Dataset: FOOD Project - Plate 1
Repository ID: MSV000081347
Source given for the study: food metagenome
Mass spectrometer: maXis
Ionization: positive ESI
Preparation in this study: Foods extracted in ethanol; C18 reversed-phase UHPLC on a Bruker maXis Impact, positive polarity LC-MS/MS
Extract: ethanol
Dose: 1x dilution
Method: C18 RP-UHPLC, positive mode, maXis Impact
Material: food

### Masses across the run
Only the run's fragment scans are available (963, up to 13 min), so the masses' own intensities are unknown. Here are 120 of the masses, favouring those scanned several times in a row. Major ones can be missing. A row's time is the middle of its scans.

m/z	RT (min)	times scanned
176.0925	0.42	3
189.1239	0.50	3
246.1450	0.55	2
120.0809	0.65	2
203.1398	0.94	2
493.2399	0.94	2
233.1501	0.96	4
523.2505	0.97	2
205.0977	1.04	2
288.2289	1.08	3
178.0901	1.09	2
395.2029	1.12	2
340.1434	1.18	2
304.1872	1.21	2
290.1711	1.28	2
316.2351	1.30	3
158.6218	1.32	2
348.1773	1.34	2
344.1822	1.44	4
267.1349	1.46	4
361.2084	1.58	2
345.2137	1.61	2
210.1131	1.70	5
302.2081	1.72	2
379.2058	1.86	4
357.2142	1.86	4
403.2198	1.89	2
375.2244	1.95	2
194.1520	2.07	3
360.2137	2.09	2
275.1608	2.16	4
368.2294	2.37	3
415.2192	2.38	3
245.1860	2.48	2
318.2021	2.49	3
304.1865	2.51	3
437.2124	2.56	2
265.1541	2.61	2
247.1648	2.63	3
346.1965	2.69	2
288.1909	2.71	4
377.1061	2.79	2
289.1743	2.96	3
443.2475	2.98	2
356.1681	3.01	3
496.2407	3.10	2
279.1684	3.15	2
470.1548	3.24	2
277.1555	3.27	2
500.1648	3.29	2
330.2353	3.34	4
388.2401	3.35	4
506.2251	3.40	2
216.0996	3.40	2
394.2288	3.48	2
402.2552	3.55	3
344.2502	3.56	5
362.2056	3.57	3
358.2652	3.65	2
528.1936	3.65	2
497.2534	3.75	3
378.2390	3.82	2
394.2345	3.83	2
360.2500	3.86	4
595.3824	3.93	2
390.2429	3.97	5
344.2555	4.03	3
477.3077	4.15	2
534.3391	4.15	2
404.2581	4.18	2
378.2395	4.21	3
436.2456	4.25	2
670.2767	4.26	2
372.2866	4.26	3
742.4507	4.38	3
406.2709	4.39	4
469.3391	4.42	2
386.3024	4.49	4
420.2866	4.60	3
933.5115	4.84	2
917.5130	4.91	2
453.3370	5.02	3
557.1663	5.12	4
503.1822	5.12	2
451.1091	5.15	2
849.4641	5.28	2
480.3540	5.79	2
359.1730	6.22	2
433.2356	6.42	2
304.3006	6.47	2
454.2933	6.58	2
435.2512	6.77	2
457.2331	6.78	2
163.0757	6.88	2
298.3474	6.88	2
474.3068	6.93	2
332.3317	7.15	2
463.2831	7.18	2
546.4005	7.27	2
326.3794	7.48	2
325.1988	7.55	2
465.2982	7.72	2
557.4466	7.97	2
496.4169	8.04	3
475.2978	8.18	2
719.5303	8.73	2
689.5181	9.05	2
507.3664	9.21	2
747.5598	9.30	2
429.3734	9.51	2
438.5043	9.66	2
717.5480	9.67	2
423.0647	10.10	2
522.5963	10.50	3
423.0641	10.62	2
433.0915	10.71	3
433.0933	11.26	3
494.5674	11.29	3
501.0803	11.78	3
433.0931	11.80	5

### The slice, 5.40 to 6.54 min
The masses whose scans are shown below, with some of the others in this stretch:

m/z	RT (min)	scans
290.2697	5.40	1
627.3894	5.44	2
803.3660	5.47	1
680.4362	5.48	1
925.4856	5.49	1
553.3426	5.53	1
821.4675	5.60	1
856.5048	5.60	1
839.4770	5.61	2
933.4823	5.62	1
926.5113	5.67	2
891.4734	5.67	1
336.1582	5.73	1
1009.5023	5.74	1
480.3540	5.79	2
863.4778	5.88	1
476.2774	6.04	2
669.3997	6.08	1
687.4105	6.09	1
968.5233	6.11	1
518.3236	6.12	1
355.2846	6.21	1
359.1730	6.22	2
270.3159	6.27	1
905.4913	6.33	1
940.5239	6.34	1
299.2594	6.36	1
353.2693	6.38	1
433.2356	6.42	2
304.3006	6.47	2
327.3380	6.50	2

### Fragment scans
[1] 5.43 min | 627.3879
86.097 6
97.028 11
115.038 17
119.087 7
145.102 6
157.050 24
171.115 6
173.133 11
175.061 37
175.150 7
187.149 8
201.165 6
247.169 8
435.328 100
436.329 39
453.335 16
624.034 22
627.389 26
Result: Best ion formula, uncertain: C37H55O8+. This scan alone may not settle the call. Estimated probability 0.81.
Peaks:
  m/z 97.028 C5H5O2+
  m/z 119.087 C9H11+
  m/z 145.102 C11H13+
  m/z 157.050 C7H9O4+
  m/z 173.133 C13H17+
  m/z 175.061 C7H11O5+
  m/z 187.149 C14H19+
  m/z 201.165 C15H21+
  m/z 247.169 C16H23O2+
  m/z 435.328 C30H43O2+ (loss of C7H12O6)
  m/z 627.389 precursor

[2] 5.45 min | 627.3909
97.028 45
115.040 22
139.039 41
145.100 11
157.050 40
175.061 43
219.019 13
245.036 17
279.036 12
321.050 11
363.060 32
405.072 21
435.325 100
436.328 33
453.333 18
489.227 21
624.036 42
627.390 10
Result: Best ion formula, uncertain: C37H55O8+. Estimated probability 0.83.
Peaks:
  m/z 97.028 C5H5O2+
  m/z 139.039 C7H7O3+
  m/z 157.050 C7H9O4+
  m/z 175.061 C7H11O5+
  m/z 435.325 C30H43O2+ (loss of C7H12O6)
  m/z 627.390 precursor

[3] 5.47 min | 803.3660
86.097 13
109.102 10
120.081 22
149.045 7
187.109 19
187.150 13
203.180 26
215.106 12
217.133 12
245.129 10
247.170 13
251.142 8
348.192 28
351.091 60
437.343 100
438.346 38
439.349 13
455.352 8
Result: Fragments with one fitting formula: 109.102 C8H13+, 86.097 C5H12N+.

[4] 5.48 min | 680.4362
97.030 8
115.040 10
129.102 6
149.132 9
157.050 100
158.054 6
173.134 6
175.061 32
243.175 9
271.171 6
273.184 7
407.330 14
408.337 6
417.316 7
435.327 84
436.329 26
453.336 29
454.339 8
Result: Ion C37H62NO10+, likely [M+NH4]+ of C37H58O10; structure open. Estimated probability 0.78.
Peaks:
  m/z 115.040 C5H7O3+
  m/z 149.132 C11H17+
  m/z 157.050 C7H9O4+
  m/z 175.061 C7H11O5+
  m/z 243.175 C17H23O+
  m/z 273.184 C18H25O2+
  m/z 407.330 C29H43O+
  m/z 453.336 C30H45O3+

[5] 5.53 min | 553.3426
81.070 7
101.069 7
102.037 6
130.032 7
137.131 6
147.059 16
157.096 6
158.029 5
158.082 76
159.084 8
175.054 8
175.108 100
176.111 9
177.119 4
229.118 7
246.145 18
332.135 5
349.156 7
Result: Fragments with one fitting formula: 158.082 C7H12NO3+, 81.070 C6H9+. Formula candidates: C28H49N4O5S+ 0.09.

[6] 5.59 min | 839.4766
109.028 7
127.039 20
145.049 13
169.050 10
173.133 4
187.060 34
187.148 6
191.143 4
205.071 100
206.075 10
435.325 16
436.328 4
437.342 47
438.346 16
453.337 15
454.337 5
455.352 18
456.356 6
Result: Ion C44H71O15+, likely [M+H]+ of C44H70O15; structure open. Estimated probability 0.94. Class: Prenol lipids.
Peaks:
  m/z 109.028 C6H5O2+
  m/z 127.039 C6H7O3+
  m/z 145.049 C6H9O4+
  m/z 169.050 C8H9O4+
  m/z 173.133 C13H17+
  m/z 187.060 C8H11O5+
  m/z 187.148 C14H19+
  m/z 191.143 C13H19O+
  m/z 205.071 C8H13O6+
  m/z 435.325 C30H43O2+
  m/z 437.342 C30H45O2+
  m/z 453.337 C30H45O3+
  m/z 455.352 C30H47O3+

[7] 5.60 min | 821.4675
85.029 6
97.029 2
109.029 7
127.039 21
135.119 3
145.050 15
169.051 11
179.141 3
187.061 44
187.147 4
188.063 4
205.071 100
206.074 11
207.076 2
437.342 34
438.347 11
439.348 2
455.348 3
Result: Elutes with scan 6, and the two masses fit one molecule, C44H70O15, as [M+H]+ there and [M+H-H2O]+ here. So this ion is probably C44H69O14+.
Peaks:
  m/z 85.029 C4H5O2+
  m/z 109.029 C6H5O2+
  m/z 127.039 C6H7O3+
  m/z 145.050 C6H9O4+
  m/z 187.061 C8H11O5+
  m/z 205.071 C8H13O6+
  m/z 437.342 C30H45O2+

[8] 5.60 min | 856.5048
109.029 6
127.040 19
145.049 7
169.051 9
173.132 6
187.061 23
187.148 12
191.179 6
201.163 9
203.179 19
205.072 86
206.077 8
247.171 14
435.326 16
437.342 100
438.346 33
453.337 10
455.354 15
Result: Comes out with scan 6, and together they fit one molecule, C44H70O15, as [M+H]+ there and [M+NH4]+ here. Tentatively CC(=O)OCC1OC(OC2CCC3(C)C(CCC4(C)C3CC=C3C5CC(C)(C)CCC5(C(=O)OC5OC(CO)C(O)C(O)C5O)C(O)CC34C)C2(C)C)C(O)C(O)C1O or a related isomer (C44H70O15, [M+NH4]+). Estimated probability 0.51.
Peaks:
  m/z 109.029 C6H5O2+
  m/z 127.040 C6H7O3+
  m/z 145.049 C6H9O4+
  m/z 169.051 C8H9O4+
  m/z 187.061 C8H11O5+
  m/z 187.148 C14H19+
  m/z 203.179 C15H23+
  m/z 205.072 C8H13O6+
  m/z 247.171 C16H23O2+
  m/z 435.326 C30H43O2+
  m/z 437.342 C30H45O2+
  m/z 453.337 C30H45O3+
  m/z 455.354 C30H47O3+
Candidates for C44H70O15 [M+NH4]+, with the chance of each:
  0.09 CC(=O)OCC1OC(OC2CCC3(C)C(CCC4(C)C3CC=C3C5CC(C)(C)CCC5(C(=O)OC5OC(CO)C(O)C(O)C5O)C(O)CC34C)C2(C)C)C(O)C(O)C1O
  0.07 CC(=O)OCC1OC(OC(=O)C23CCC(C)(C)CC2C2=CCC4C5(C)CCC(OC6OC(CO)C(O)C(O)C6O)C(C)(C)C5CCC4(C)C2(C)CC3O)C(O)C(O)C1O
  0.84 other

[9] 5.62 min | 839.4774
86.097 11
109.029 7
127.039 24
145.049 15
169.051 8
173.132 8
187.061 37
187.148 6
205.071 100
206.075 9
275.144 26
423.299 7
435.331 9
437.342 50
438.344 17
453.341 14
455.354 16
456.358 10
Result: Appears at about the same time as scan 8, and the two masses fit one molecule, C44H70O15, as [M+NH4]+ there and [M+H]+ here. Without that clue: Fragments with one fitting formula: 109.029 C6H5O2+, 86.097 C5H12N+.

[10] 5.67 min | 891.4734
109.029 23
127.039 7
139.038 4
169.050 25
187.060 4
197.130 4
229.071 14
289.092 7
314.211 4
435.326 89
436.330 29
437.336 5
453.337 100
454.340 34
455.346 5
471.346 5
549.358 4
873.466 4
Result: Best ion formula, uncertain: C47H71O16+. Estimated probability 0.59.
Peaks:
  m/z 109.029 C6H5O2+
  m/z 127.039 C6H7O3+
  m/z 169.050 C8H9O4+
  m/z 229.071 C10H13O6+
  m/z 289.092 C12H17O8+
  m/z 435.326 C30H43O2+
  m/z 453.337 C30H45O3+

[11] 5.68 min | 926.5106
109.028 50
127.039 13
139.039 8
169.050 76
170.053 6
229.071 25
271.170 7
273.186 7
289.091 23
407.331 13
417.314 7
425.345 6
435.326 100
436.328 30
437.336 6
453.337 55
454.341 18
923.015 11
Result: Ion C47H76NO17+, likely [M+NH4]+ of C47H72O17; structure open. Estimated probability 0.98.
Peaks:
  m/z 109.028 C6H5O2+
  m/z 127.039 C6H7O3+
  m/z 139.039 C7H7O3+
  m/z 169.050 C8H9O4+
  m/z 229.071 C10H13O6+
  m/z 271.170 C18H23O2+
  m/z 273.186 C18H25O2+
  m/z 289.091 C12H17O8+
  m/z 407.331 C29H43O+
  m/z 435.326 C30H43O2+
  m/z 453.337 C30H45O3+

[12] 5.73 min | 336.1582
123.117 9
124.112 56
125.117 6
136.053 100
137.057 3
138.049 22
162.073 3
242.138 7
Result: Best ion formula, uncertain: C19H23NNaO3+. Another ion of the same compound would help confirm this. Estimated probability 0.82.
Peaks:
  m/z 123.117 C9H15+
  m/z 124.112 C8H14N+
  m/z 136.053 C8H8O2+•

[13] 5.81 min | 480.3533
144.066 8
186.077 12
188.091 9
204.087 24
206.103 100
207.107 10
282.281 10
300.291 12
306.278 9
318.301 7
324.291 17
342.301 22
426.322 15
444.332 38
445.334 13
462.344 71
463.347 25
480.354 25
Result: Ion C24H50NO8+, likely [M+H]+ of C24H49NO8; structure open. Estimated probability 0.97.
Peaks:
  m/z 144.066 C6H10NO3+
  m/z 186.077 C8H12NO4+
  m/z 204.087 C8H14NO5+
  m/z 206.103 C8H16NO5+
  m/z 300.291 C18H38NO2+ (loss of C6H12O6)
  m/z 318.301 C18H40NO3+ (loss of C6H10O5)
  m/z 342.301 C20H40NO3+ (loss of C4H10O5)
  m/z 426.322 C24H44NO5+ (loss of 3 H2O)
  m/z 444.332 C24H46NO6+ (loss of 2 H2O)
  m/z 462.344 C24H48NO7+ (loss of H2O)
  m/z 480.354 precursor

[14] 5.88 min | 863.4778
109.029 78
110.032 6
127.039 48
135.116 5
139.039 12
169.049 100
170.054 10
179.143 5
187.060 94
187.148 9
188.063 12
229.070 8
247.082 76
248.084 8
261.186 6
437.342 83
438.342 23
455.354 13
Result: Fragments with one fitting formula: 139.039 C7H7O3+, 127.039 C6H7O3+, 109.029 C6H5O2+.

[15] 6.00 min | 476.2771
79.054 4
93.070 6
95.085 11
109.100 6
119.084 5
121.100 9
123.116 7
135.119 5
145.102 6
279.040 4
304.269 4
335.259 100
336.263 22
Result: lysophosphatidylethanolamine; LPE 18:3; C23H42NO7P; [M+H]+. The chain is known only by its carbons and double bonds.
Peaks:
  m/z 79.054 C6H7+
  m/z 93.070 C7H9+
  m/z 95.085 C7H11+
  m/z 145.102 C11H13+
  m/z 335.259 C21H35O3+ (loss of C2H8NO4P)

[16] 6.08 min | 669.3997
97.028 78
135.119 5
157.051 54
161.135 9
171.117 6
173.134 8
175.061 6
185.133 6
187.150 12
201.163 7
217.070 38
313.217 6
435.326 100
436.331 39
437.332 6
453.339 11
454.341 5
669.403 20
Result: Best ion formula, uncertain: C39H57O9+. Estimated probability 0.59.
Peaks:
  m/z 97.028 C5H5O2+
  m/z 157.051 C7H9O4+
  m/z 171.117 C13H15+
  m/z 175.061 C7H11O5+
  m/z 185.133 C14H17+
  m/z 313.217 C21H29O2+
  m/z 435.326 C30H43O2+
  m/z 453.339 C30H45O3+
  m/z 669.403 precursor

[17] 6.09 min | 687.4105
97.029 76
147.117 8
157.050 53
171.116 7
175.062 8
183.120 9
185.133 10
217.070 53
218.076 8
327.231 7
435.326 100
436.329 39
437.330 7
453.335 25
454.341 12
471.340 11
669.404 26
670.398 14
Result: Composition C39H59O10+; not identified further. Estimated probability 0.93.
Peaks:
  m/z 97.029 C5H5O2+
  m/z 147.117 C11H15+
  m/z 157.050 C7H9O4+
  m/z 185.133 C14H17+
  m/z 435.326 C30H43O2+
  m/z 453.335 C30H45O3+
  m/z 669.404 C39H57O9+ (loss of H2O)

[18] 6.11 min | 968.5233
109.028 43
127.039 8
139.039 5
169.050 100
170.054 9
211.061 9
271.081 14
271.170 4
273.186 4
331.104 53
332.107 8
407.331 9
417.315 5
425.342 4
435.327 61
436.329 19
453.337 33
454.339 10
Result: Best ion formula, uncertain: C49H78NO18+. Estimated probability 0.61.
Peaks:
  m/z 109.028 C6H5O2+
  m/z 127.039 C6H7O3+
  m/z 139.039 C7H7O3+
  m/z 169.050 C8H9O4+
  m/z 211.061 C10H11O5+
  m/z 271.081 C12H15O7+
  m/z 331.104 C14H19O9+
  m/z 407.331 C29H43O+
  m/z 417.315 C30H41O+
  m/z 435.327 C30H43O2+
  m/z 453.337 C30H45O3+

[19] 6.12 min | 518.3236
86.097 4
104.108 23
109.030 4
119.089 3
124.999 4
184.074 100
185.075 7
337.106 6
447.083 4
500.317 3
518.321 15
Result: lysophosphatidylcholine; LPC 18:3; C26H48NO7P; [M+H]+.
Peaks:
  m/z 86.097 C5H12N+
  m/z 104.108 C5H14NO+
  m/z 184.074 C5H15NO4P+
  m/z 518.321 precursor

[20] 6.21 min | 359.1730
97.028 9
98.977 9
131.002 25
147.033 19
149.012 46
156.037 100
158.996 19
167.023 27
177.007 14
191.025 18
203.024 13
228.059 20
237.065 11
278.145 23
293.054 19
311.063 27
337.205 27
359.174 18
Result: Fragments with one fitting formula: 97.028 C5H5O2+.

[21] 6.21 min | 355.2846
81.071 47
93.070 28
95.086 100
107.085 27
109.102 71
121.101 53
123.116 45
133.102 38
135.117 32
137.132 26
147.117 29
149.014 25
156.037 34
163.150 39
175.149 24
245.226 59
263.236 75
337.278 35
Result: Ion C21H39O4+, likely [M+H]+ of C21H38O4; structure open. Estimated probability 0.93.
Peaks:
  m/z 81.071 C6H9+
  m/z 93.070 C7H9+
  m/z 95.086 C7H11+
  m/z 107.085 C8H11+
  m/z 109.102 C8H13+
  m/z 121.101 C9H13+
  m/z 123.116 C9H15+
  m/z 133.102 C10H13+
  m/z 135.117 C10H15+
  m/z 137.132 C10H17+
  m/z 147.117 C11H15+
  m/z 175.149 C13H19+

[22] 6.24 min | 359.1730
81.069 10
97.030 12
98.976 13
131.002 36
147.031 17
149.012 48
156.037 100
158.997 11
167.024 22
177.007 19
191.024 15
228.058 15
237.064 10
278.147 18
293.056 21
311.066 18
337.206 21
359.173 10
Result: Fragments with one fitting formula: 81.069 C6H9+.

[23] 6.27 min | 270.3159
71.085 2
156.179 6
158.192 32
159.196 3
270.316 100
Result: Composition C18H40N+; not identified further. This scan alone may not settle the call.

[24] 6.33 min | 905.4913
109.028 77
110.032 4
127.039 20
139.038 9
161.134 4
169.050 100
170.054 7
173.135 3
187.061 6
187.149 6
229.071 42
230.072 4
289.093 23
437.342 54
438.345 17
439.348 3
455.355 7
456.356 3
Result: Best ion formula, uncertain: C48H73O16+. Estimated probability 0.79.
Peaks:
  m/z 109.028 C6H5O2+
  m/z 127.039 C6H7O3+
  m/z 169.050 C8H9O4+
  m/z 187.061 C8H11O5+
  m/z 187.149 C14H19+
  m/z 229.071 C10H13O6+
  m/z 289.093 C12H17O8+
  m/z 437.342 C30H45O2+
  m/z 455.355 C30H47O3+

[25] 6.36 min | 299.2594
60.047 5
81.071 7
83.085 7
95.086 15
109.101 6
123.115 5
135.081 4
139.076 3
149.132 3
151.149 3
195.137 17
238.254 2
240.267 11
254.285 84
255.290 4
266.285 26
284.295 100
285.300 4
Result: Composition C18H35O3+; not identified further. This scan alone may not settle the call. Much of the strong signal is not assigned to this ion.

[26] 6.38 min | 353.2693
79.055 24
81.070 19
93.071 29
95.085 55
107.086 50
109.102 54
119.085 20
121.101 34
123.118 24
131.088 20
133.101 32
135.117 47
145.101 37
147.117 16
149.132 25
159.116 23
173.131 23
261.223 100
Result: A weak lead: MG 18:3, C21H36O4, [M+H]+. Estimated probability 0.57.
Peaks:
  m/z 79.055 C6H7+
  m/z 81.070 C6H9+
  m/z 95.085 C7H11+
  m/z 107.086 C8H11+
  m/z 109.102 C8H13+
  m/z 121.101 C9H13+
  m/z 123.118 C9H15+
  m/z 133.101 C10H13+
  m/z 135.117 C10H15+
  m/z 145.101 C11H13+
  m/z 147.117 C11H15+
  m/z 261.223 C18H29O+ (loss of C3H8O3)

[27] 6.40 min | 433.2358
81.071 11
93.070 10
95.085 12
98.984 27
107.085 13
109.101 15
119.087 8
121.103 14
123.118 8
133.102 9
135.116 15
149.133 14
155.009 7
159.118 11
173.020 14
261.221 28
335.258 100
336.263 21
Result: Ion C21H38O7P+, likely [M+H]+ of C21H37O7P; structure open. Estimated probability 0.89. Class: Glycerophospholipids.
Peaks:
  m/z 81.071 C6H9+
  m/z 93.070 C7H9+
  m/z 95.085 C7H11+
  m/z 98.984 H4O4P+
  m/z 107.085 C8H11+
  m/z 109.101 C8H13+
  m/z 123.118 C9H15+
  m/z 133.102 C10H13+
  m/z 149.133 C11H17+
  m/z 159.118 C12H15+
  m/z 261.221 C18H29O+ (loss of C3H9O6P)
  m/z 335.258 C21H35O3+ (loss of H3PO4)

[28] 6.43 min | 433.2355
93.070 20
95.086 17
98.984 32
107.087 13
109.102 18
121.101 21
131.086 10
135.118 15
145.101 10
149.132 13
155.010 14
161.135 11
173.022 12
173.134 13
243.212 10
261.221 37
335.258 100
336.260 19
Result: Ion C21H38O7P+, likely [M+H]+ of C21H37O7P; structure open. Estimated probability 0.89. Class: Glycerophospholipids.
Peaks:
  m/z 93.070 C7H9+
  m/z 95.086 C7H11+
  m/z 98.984 H4O4P+
  m/z 109.102 C8H13+
  m/z 121.101 C9H13+
  m/z 131.086 C10H11+
  m/z 135.118 C10H15+
  m/z 145.101 C11H13+
  m/z 155.010 C3H8O5P+
  m/z 173.022 C3H10O6P+
  m/z 243.212 C18H27+
  m/z 261.221 C18H29O+ (loss of C3H9O6P)
  m/z 335.258 C21H35O3+ (loss of H3PO4)

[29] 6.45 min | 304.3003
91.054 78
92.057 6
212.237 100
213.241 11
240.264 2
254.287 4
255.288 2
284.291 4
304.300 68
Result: Benzododecinium, CCCCCCCCCCCC[N+](C)(C)Cc1ccccc1 or a close isomer (C21H38N, [M]+). Estimated probability 0.96. Class: Benzene and substituted derivatives.
Peaks:
  m/z 91.054 C7H7+
  m/z 212.237 C14H30N+ (loss of C7H8)
  m/z 304.300 precursor

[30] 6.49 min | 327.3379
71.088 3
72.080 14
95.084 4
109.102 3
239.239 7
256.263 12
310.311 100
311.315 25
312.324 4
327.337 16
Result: Ion C20H43N2O+, likely [M+H]+ of C20H42N2O; structure open. Estimated probability 0.99. Class: Fatty Acyls.
Peaks:
  m/z 72.080 C4H10N+
  m/z 256.263 C16H34NO+ (loss of C4H9N)
  m/z 310.311 C20H40NO+ (loss of NH3)
  m/z 327.337 precursor

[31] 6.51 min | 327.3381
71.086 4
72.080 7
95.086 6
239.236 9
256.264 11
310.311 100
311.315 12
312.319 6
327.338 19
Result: Ion C20H43N2O+, likely [M+H]+ of C20H42N2O; structure open. Estimated probability 0.99. Class: Fatty Acyls.
Peaks:
  m/z 72.080 C4H10N+
  m/z 95.086 C7H11+
  m/z 256.264 C16H34NO+ (loss of C4H9N)
  m/z 310.311 C20H40NO+ (loss of NH3)
  m/z 327.338 precursor

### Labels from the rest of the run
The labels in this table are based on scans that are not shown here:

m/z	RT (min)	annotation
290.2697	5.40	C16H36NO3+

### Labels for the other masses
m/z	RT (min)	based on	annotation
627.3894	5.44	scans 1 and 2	tentatively C37H55O8+
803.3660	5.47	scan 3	not assigned
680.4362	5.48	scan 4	probably C37H58O10 [M+NH4]+
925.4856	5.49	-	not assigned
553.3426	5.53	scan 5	not assigned
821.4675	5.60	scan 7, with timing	probably [M+H-H2O]+ of the molecule that gives 856.5048 (C44H70O15)
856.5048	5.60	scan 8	tentatively CC(=O)OCC1OC(OC2CCC3(C)C(CCC4(C)C3CC=C3C5CC(C)(C)CCC5(C(=O)OC5OC(CO)C(O)C(O)C5O)C(O)CC34C)C2(C)C)C(O)C(O)C1O or an isomer, C44H70O15 [M+NH4]+
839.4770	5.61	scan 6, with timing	probably [M+H]+ of the molecule that gives 856.5048 (C44H70O15)
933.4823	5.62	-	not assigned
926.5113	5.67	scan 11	probably C47H72O17 [M+NH4]+
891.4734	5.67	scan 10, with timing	probably [M+H-H2O]+ of the molecule that gives 926.5113 (C47H72O17)
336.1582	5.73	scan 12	tentatively C19H23NNaO3+
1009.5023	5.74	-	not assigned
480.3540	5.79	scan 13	probably C24H49NO8 [M+H]+
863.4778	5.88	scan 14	not assigned
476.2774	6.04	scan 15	LPE 18:3, C23H42NO7P [M+H]+
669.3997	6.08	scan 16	tentatively C39H57O9+
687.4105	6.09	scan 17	C39H59O10+
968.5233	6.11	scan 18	tentatively C49H78NO18+
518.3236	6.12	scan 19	LPC 18:3, C26H48NO7P [M+H]+
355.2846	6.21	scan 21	probably C21H38O4 [M+H]+
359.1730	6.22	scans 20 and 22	not assigned
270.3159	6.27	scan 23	probably C18H40N+
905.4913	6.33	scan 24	tentatively C48H73O16+
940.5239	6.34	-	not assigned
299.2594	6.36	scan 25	probably C18H35O3+ (the spectrum may be mixed)
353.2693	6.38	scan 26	tentatively MG 18:3, C21H36O4 [M+H]+
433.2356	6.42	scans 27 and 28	probably C21H37O7P [M+H]+
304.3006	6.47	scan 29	Benzododecinium or an isomer, C21H38N [M]+, usually a lab contaminant
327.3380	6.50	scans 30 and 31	probably C20H42N2O [M+H]+

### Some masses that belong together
- At 5.60 min, 3 masses probably come from one molecule, tentatively CC(=O)OCC1OC(OC2CCC3(C)C(CCC4(C)C3CC=C3C5CC(C)(C)CCC5(C(=O)OC5OC(CO)C(O)C(O)C5O)C(O)CC34C)C2(C)C)C(O)C(O)C1O or an isomer (C44H70O15): 856.5048 [M+NH4]+, 839.4770 [M+H]+ and 821.4675 [M+H-H2O]+.
- At 5.67 min, 2 masses probably come from one molecule, C47H72O17: 926.5113 [M+NH4]+ and 891.4734 [M+H-H2O]+.